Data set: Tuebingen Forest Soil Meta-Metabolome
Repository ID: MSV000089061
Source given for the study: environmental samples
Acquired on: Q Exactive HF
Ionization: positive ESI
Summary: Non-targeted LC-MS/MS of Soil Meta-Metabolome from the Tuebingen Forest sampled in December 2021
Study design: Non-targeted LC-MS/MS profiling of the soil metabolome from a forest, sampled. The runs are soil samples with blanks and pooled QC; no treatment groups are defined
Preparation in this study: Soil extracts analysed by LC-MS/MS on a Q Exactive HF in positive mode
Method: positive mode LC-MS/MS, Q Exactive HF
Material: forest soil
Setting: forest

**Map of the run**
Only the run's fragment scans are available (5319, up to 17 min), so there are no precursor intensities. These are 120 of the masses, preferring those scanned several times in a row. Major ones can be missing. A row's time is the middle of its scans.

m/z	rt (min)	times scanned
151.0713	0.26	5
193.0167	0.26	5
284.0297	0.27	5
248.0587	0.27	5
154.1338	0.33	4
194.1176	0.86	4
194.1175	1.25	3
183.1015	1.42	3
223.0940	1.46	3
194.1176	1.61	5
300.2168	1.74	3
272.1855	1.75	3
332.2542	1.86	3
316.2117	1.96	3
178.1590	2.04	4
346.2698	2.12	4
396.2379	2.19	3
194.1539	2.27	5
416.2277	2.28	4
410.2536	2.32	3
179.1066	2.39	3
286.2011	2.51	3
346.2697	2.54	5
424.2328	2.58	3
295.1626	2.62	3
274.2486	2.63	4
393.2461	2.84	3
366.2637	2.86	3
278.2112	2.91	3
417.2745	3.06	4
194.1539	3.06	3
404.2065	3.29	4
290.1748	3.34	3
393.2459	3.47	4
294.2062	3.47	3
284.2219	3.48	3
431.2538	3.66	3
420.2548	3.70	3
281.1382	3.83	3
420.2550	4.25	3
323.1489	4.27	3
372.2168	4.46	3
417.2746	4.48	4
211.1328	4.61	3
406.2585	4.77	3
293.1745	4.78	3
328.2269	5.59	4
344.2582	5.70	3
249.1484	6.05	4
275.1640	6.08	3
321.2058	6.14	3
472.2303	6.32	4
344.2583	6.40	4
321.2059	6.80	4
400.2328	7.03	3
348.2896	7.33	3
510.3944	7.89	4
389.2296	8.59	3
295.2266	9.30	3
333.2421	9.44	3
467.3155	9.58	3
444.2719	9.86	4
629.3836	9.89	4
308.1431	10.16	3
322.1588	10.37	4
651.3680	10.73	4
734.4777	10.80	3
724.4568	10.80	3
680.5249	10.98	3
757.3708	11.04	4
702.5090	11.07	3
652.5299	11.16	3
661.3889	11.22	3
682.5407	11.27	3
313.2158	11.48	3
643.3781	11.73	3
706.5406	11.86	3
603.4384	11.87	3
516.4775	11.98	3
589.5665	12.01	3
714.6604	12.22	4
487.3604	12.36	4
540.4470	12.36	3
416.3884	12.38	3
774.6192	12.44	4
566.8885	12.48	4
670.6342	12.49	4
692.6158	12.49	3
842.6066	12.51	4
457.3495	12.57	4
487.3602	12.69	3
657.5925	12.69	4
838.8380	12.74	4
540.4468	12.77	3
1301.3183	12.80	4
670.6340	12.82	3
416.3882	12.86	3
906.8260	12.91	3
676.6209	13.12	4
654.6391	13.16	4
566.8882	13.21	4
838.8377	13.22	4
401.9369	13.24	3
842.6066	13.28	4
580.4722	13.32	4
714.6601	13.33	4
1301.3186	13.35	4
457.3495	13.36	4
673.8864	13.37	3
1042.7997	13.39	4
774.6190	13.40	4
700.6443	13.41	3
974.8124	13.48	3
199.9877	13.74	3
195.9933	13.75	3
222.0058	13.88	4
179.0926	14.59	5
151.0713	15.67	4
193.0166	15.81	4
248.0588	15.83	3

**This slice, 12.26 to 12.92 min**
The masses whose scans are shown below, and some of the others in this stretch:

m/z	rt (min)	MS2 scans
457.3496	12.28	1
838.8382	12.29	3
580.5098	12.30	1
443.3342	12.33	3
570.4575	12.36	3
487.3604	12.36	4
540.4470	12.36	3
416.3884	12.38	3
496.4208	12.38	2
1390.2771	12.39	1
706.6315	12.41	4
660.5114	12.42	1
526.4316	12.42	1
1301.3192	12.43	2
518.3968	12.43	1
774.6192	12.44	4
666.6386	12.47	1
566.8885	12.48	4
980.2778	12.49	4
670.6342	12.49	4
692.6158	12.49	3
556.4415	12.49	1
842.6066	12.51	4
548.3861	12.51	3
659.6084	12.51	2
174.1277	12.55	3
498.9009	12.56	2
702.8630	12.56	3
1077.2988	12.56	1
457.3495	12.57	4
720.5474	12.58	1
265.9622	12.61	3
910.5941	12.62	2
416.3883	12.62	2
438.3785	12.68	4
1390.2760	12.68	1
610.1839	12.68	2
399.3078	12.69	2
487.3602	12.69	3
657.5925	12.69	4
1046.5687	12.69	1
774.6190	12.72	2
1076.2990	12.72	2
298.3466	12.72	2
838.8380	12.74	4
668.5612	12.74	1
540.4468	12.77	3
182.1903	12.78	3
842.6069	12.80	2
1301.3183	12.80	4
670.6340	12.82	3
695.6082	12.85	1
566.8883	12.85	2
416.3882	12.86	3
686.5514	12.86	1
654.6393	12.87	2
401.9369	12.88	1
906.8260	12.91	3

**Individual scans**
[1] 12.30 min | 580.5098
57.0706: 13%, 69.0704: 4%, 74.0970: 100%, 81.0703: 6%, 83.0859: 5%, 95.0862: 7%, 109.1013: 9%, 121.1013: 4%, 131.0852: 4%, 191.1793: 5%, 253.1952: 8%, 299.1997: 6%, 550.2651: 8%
By mass alone: 109.1013 C8H13+, 81.0703 C6H9+, 74.0970 C4H12N+. Ranked ion formulas (unconfirmed): C39H66NO2+ 0.26.

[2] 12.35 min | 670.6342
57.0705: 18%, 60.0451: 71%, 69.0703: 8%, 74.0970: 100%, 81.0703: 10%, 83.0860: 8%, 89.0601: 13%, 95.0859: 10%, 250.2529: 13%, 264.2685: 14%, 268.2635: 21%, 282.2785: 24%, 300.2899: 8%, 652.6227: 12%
[M+H]+ of Cer 41:0;O4, C41H83NO5. (p = 0.91).
Peaks: m/z 300.2899 C18H38NO2+; m/z 268.2635 C17H34NO+; m/z 264.2685 C18H34N+; m/z 250.2529 C17H32N+; m/z 95.0859 C7H11+; m/z 83.0860 C6H11+; m/z 81.0703 C6H9+; m/z 74.0970 C4H12N+; m/z 69.0703 C5H9+; m/z 60.0451 C2H6NO+; m/z 57.0705 C4H9+

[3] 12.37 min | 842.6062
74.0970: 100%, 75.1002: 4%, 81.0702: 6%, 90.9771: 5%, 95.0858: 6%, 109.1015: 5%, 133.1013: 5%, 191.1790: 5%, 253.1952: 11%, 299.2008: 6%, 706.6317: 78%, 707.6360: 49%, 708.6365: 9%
By mass alone: 109.1015 C8H13+, 95.0858 C7H11+, 81.0702 C6H9+, 74.0970 C4H12N+.

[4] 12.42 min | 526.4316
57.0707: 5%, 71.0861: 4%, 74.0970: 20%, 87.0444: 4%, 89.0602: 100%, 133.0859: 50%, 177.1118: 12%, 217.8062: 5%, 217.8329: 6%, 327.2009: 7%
Best ion formula, uncertain: C27H60NO8+. (p = 0.62). Likely class: Organooxygen compounds.
Peaks: m/z 327.2009 C14H31O8+; m/z 87.0444 C4H7O2+; m/z 71.0861 C5H11+; m/z 57.0707 C4H9+
Ranked candidates for C27H56O8 [M+NH4]+: 0.24 CCCCCCCCCCCCCOCCOCCOCCOCCOCCOCCOCCO; 0.03 CC(C)CCCCCCCCCCOCCOCCOCCOCCOCCOCCOCCO; 0.03 CCCCCCCCCCCC(C)OCCOCCOCCOCCOCCOCCOCCO (in silico); 0.70 not listed

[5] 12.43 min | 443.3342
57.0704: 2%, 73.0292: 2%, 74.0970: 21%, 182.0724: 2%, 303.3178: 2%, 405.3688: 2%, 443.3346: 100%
Best ion formula, uncertain: C23H48NaO6+. This scan alone may not settle the call.

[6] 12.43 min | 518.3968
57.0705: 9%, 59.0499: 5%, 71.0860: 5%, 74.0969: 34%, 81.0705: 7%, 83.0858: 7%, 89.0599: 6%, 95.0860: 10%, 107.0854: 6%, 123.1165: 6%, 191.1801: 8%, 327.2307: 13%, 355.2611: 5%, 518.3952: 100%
By mass alone: 107.0854 C8H11+, 95.0860 C7H11+, 89.0599 C4H9O2+, 83.0858 C6H11+, 81.0705 C6H9+, 74.0969 C4H12N+, 71.0860 C5H11+. Often a marker: 89.0599 (polyethylene glycol unit); isomers are possible. Ranked ion formulas (unconfirmed): C28H57NO5P+ 0.44.

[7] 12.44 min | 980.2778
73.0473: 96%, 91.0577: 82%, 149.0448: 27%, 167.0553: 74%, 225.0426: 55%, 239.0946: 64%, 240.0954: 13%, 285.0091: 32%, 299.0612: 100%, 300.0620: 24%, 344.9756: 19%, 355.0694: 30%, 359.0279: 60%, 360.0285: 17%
Likely siloxane background ion. (p = 0.95)

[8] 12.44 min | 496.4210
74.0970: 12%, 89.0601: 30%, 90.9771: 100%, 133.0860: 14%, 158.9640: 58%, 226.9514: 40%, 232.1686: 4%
Best ion formula, uncertain: C26H58NO7+. Some main peaks are unassigned, so the spectrum may be mixed.

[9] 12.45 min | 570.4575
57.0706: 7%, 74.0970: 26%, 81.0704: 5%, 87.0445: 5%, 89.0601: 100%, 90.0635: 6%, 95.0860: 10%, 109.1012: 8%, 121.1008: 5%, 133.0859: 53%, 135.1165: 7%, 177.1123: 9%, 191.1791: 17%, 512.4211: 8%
Best ion formula, uncertain: C29H64NO9+. (p = 0.82). Likely class: Organooxygen compounds. This scan alone may not settle the call.
Peaks: m/z 191.1791 C14H23+; m/z 177.1123 C8H17O4+; m/z 109.1012 C8H13+; m/z 95.0860 C7H11+; m/z 89.0601 C4H9O2+; m/z 87.0445 C4H7O2+; m/z 81.0704 C6H9+; m/z 57.0706 C4H9+

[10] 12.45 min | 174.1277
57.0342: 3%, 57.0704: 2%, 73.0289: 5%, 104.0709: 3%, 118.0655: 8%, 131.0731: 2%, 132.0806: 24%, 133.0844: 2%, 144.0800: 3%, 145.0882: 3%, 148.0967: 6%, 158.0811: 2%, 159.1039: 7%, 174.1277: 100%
[M+H]+ of C12H15N, probably 2,2,4-Trimethyl-1,2-dihydroquinoline, CC1=CC(C)(C)Nc2ccccc21. (p = 0.72). Likely class: Quinolines and derivatives.
Peaks: m/z 174.1277 precursor; m/z 159.1039 C11H13N+•; m/z 144.0800 C10H10N+ loss of C2H6; m/z 132.0806 C9H10N+ loss of C3H6; m/z 118.0655 C8H8N+ loss of C4H8; m/z 57.0704 C4H9+
Ranked candidates for C12H15N [M+H]+: 0.72 2,2,4-Trimethyl-1,2-dihydroquinoline, CC1=CC(C)(C)Nc2ccccc21; 0.28 not listed

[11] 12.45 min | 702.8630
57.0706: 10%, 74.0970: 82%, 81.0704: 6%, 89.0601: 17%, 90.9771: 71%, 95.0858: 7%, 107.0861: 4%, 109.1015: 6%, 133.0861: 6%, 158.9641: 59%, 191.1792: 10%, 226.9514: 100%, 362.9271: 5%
By mass alone: 109.1015 C8H13+, 95.0858 C7H11+, 89.0601 C4H9O2+, 81.0704 C6H9+, 74.0970 C4H12N+. Often a marker: 89.0601 (polyethylene glycol unit); isomers are possible.

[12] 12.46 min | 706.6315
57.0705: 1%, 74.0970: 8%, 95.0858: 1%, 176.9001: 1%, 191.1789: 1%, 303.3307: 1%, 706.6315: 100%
Probably Cer 42:0;O4, C42H85NO5, as [M+Na]+. This ion alone may not settle the call. (p = 0.82).
Peaks: m/z 706.6315 precursor; m/z 191.1789 C14H23+; m/z 95.0858 C7H11+; m/z 74.0970 C4H12N+; m/z 57.0705 C4H9+

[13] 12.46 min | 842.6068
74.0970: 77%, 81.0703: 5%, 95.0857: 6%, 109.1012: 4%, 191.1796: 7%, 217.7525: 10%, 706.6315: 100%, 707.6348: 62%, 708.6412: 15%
By mass alone: 95.0857 C7H11+, 81.0703 C6H9+, 74.0970 C4H12N+.

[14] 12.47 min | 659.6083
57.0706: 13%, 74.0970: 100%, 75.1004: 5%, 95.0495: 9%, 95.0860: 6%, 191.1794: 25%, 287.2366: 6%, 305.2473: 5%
Ranked ion formulas (unconfirmed): C42H79N2O3+ 0.63. Top candidate: [M+H]+ of C42H78N2O3. Assuming C42H79N2O3+: fragment formulas: 305.2473 C20H33O2+, 287.2366 C20H31O+, 191.1794 C14H23+, 95.0860 C7H11+, 95.0495 C6H7O+, 74.0970 C4H12N+, 57.0706 C4H9+.

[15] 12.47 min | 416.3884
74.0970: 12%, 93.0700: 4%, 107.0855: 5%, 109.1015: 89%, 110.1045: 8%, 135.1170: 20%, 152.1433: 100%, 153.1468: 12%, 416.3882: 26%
Best ion formula, uncertain: C28H50NO+. (p = 0.83).
Peaks: m/z 416.3882 precursor; m/z 152.1433 C10H18N+; m/z 109.1015 C8H13+; m/z 107.0855 C8H11+; m/z 93.0700 C7H9+; m/z 74.0970 C4H12N+

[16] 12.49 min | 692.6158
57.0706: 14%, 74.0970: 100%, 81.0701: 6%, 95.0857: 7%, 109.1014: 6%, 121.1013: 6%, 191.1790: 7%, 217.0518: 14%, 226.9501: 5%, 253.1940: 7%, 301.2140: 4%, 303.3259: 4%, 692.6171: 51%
Comes out with scan 2, and the two masses fit one molecule, C41H83NO5, as [M+H]+ there and [M+Na]+ here. Probably Cer 41:0;O4, C41H83NO5, as [M+Na]+. This ion alone may not settle the call. (p = 0.82).
Peaks: m/z 692.6171 precursor; m/z 191.1790 C14H23+; m/z 109.1014 C8H13+; m/z 95.0857 C7H11+; m/z 81.0701 C6H9+; m/z 74.0970 C4H12N+; m/z 57.0706 C4H9+

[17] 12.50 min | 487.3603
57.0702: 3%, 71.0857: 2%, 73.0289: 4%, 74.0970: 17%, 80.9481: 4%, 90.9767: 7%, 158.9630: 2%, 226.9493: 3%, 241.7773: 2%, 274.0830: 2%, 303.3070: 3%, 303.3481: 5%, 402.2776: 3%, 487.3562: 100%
By mass alone: 74.0970 C4H12N+, 73.0289 C3H5O2+, 71.0857 C5H11+, 57.0702 C4H9+.

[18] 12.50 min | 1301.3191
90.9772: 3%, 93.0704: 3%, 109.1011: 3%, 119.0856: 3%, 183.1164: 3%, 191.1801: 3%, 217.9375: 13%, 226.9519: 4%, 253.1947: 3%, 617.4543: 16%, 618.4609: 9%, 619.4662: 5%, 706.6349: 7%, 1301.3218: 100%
By mass alone: 119.0856 C9H11+, 109.1011 C8H13+, 93.0704 C7H9+.

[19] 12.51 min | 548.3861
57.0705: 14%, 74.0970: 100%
By mass alone: 74.0970 C4H12N+. Ranked ion formulas (unconfirmed): C32H55NO4P+ 0.19.

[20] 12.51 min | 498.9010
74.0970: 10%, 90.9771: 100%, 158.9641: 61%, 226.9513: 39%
Likely salt cluster ion. (p = 0.96)

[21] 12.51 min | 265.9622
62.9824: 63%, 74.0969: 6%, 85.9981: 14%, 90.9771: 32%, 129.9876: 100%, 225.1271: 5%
Likely inorganic or metal-containing ion. (p = 0.80)

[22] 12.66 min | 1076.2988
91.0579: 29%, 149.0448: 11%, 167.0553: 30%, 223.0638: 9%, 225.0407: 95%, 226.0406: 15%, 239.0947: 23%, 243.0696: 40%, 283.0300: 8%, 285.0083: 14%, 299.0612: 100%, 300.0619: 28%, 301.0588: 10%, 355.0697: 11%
Likely siloxane background ion. (p = 0.95)

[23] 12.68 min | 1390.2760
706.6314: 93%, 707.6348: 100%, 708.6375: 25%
Composition C84H170N2NaO10+; not identified further. This ion alone may not settle the call. Some main peaks are unassigned, so the spectrum may be mixed.

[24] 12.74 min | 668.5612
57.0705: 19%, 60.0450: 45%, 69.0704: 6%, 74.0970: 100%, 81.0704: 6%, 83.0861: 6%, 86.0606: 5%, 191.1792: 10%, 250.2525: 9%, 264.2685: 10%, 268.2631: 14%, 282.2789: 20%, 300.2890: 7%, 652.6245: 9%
By mass alone: 86.0606 C4H8NO+, 83.0861 C6H11+, 81.0704 C6H9+, 74.0970 C4H12N+, 69.0704 C5H9+.

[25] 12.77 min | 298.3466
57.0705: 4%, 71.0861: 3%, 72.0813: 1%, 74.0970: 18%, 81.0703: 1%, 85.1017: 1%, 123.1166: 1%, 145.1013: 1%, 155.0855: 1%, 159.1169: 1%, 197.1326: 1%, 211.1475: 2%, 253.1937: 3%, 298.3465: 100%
Composition C20H44N+; not identified further. (p = 1.00). Likely class: Organonitrogen compounds.
Peaks: m/z 298.3465 precursor; m/z 85.1017 C6H13+; m/z 74.0970 C4H12N+; m/z 72.0813 C4H10N+; m/z 71.0861 C5H11+; m/z 57.0705 C4H9+

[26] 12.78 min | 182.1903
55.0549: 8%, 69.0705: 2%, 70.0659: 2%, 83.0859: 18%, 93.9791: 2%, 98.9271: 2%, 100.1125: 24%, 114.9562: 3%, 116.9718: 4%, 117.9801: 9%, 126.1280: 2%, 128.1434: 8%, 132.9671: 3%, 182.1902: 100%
Composition C12H24N+; not identified further. (p = 1.00). Likely class: Organonitrogen compounds.
Peaks: m/z 182.1902 precursor; m/z 128.1434 C8H18N+ loss of C4H6; m/z 126.1280 C8H16N+ loss of C4H8; m/z 100.1125 C6H14N+ loss of C6H10; m/z 83.0859 C6H11+ loss of C6H13N; m/z 70.0659 C4H8N+; m/z 69.0705 C5H9+; m/z 55.0549 C4H7+

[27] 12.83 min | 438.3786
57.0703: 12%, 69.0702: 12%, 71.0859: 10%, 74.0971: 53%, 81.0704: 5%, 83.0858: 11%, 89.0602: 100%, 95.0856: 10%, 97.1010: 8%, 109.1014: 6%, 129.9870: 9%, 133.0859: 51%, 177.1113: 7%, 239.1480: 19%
Composition C23H52NO6+; not identified further. (p = 0.97). Likely class: Organooxygen compounds.
Peaks: m/z 109.1014 C8H13+; m/z 97.1010 C7H13+; m/z 95.0856 C7H11+; m/z 83.0858 C6H11+; m/z 81.0704 C6H9+; m/z 71.0859 C5H11+; m/z 69.0702 C5H9+; m/z 57.0703 C4H9+

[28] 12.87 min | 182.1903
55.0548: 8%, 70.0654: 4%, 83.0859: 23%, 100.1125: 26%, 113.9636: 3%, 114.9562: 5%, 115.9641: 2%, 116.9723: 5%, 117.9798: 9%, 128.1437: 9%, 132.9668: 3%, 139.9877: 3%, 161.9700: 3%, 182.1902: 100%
Composition C12H24N+; not identified further. (p = 1.00). Likely class: Organonitrogen compounds.
Peaks: m/z 182.1902 precursor; m/z 128.1437 C8H18N+ loss of C4H6; m/z 100.1125 C6H14N+ loss of C6H10; m/z 83.0859 C6H11+ loss of C6H13N; m/z 70.0654 C4H8N+; m/z 55.0548 C4H7+

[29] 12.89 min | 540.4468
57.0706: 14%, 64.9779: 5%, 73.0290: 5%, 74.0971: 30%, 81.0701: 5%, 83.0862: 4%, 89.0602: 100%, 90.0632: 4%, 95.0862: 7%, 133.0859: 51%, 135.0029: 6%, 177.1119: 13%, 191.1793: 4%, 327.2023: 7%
Composition C28H62NO8+; not identified further. (p = 0.94). Likely class: Organooxygen compounds.
Peaks: m/z 327.2023 C14H31O8+; m/z 191.1793 C14H23+; m/z 95.0862 C7H11+; m/z 83.0862 C6H11+; m/z 81.0701 C6H9+; m/z 73.0290 C3H5O2+; m/z 57.0706 C4H9+

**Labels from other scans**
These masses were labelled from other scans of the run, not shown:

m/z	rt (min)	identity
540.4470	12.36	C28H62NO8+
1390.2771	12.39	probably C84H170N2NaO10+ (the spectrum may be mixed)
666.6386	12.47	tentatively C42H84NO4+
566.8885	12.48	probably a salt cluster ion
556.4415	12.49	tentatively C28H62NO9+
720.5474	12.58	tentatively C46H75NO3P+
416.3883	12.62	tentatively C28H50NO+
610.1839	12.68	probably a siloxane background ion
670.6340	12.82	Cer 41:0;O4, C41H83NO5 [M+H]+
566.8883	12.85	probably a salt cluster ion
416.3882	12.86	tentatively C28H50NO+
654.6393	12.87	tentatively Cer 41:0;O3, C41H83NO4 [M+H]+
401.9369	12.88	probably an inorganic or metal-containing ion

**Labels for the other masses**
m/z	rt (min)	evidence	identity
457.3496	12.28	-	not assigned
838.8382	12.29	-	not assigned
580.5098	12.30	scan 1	not assigned
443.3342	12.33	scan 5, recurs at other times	tentatively C23H48NaO6+ (perhaps background, or a peak's tail)
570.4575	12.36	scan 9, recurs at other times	tentatively C29H64NO9+ (perhaps background, or a peak's tail)
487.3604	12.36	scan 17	not assigned
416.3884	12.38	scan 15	tentatively C28H50NO+
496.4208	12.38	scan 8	tentatively C26H58NO7+ (the spectrum may be mixed)
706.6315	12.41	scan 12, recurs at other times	likely Cer 42:0;O4, C42H85NO5 [M+Na]+ (perhaps background, or a peak's tail)
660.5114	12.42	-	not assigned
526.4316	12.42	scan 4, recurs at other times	tentatively C27H60NO8+ (perhaps background, or a peak's tail)
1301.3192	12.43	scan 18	not assigned
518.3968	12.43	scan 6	not assigned
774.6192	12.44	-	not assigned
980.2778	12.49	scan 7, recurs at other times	probably a siloxane background ion (perhaps background, or a peak's tail)
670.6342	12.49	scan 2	Cer 41:0;O4, C41H83NO5 [M+H]+
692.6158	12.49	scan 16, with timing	probably [M+Na]+ of the molecule that gives 670.6342 (Cer 41:0;O4)
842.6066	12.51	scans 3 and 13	not assigned
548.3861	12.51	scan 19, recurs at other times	not assigned (perhaps background, or a peak's tail)
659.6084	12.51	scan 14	not assigned
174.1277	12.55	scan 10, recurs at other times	likely 2,2,4-Trimethyl-1,2-dihydroquinoline, C12H15N [M+H]+, usually a lab contaminant (perhaps background, or a peak's tail)
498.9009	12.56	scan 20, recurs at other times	probably a salt cluster ion (perhaps background, or a peak's tail)
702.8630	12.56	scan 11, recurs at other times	not assigned (perhaps background, or a peak's tail)
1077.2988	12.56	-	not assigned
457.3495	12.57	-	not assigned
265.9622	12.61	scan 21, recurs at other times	probably an inorganic or metal-containing ion (perhaps background, or a peak's tail)
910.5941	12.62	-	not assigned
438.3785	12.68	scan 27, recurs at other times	C23H52NO6+ (perhaps background, or a peak's tail)
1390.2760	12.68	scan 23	probably C84H170N2NaO10+ (the spectrum may be mixed)
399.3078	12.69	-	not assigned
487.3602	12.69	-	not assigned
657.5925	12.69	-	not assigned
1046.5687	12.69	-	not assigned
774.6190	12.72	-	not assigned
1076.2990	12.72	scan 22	probably a siloxane background ion
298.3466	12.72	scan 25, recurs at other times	C20H44N+ (perhaps background, or a peak's tail)
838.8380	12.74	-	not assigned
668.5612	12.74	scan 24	not assigned
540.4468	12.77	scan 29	C28H62NO8+
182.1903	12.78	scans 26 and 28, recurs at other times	C12H24N+ (perhaps background, or a peak's tail)
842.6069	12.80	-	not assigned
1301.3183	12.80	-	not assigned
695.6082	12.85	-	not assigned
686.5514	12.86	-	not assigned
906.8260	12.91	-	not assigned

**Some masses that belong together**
- At 12.49 min, 2 masses probably come from one molecule, Cer 41:0;O4 (C41H83NO5): 670.6342 [M+H]+ and 692.6158 [M+Na]+.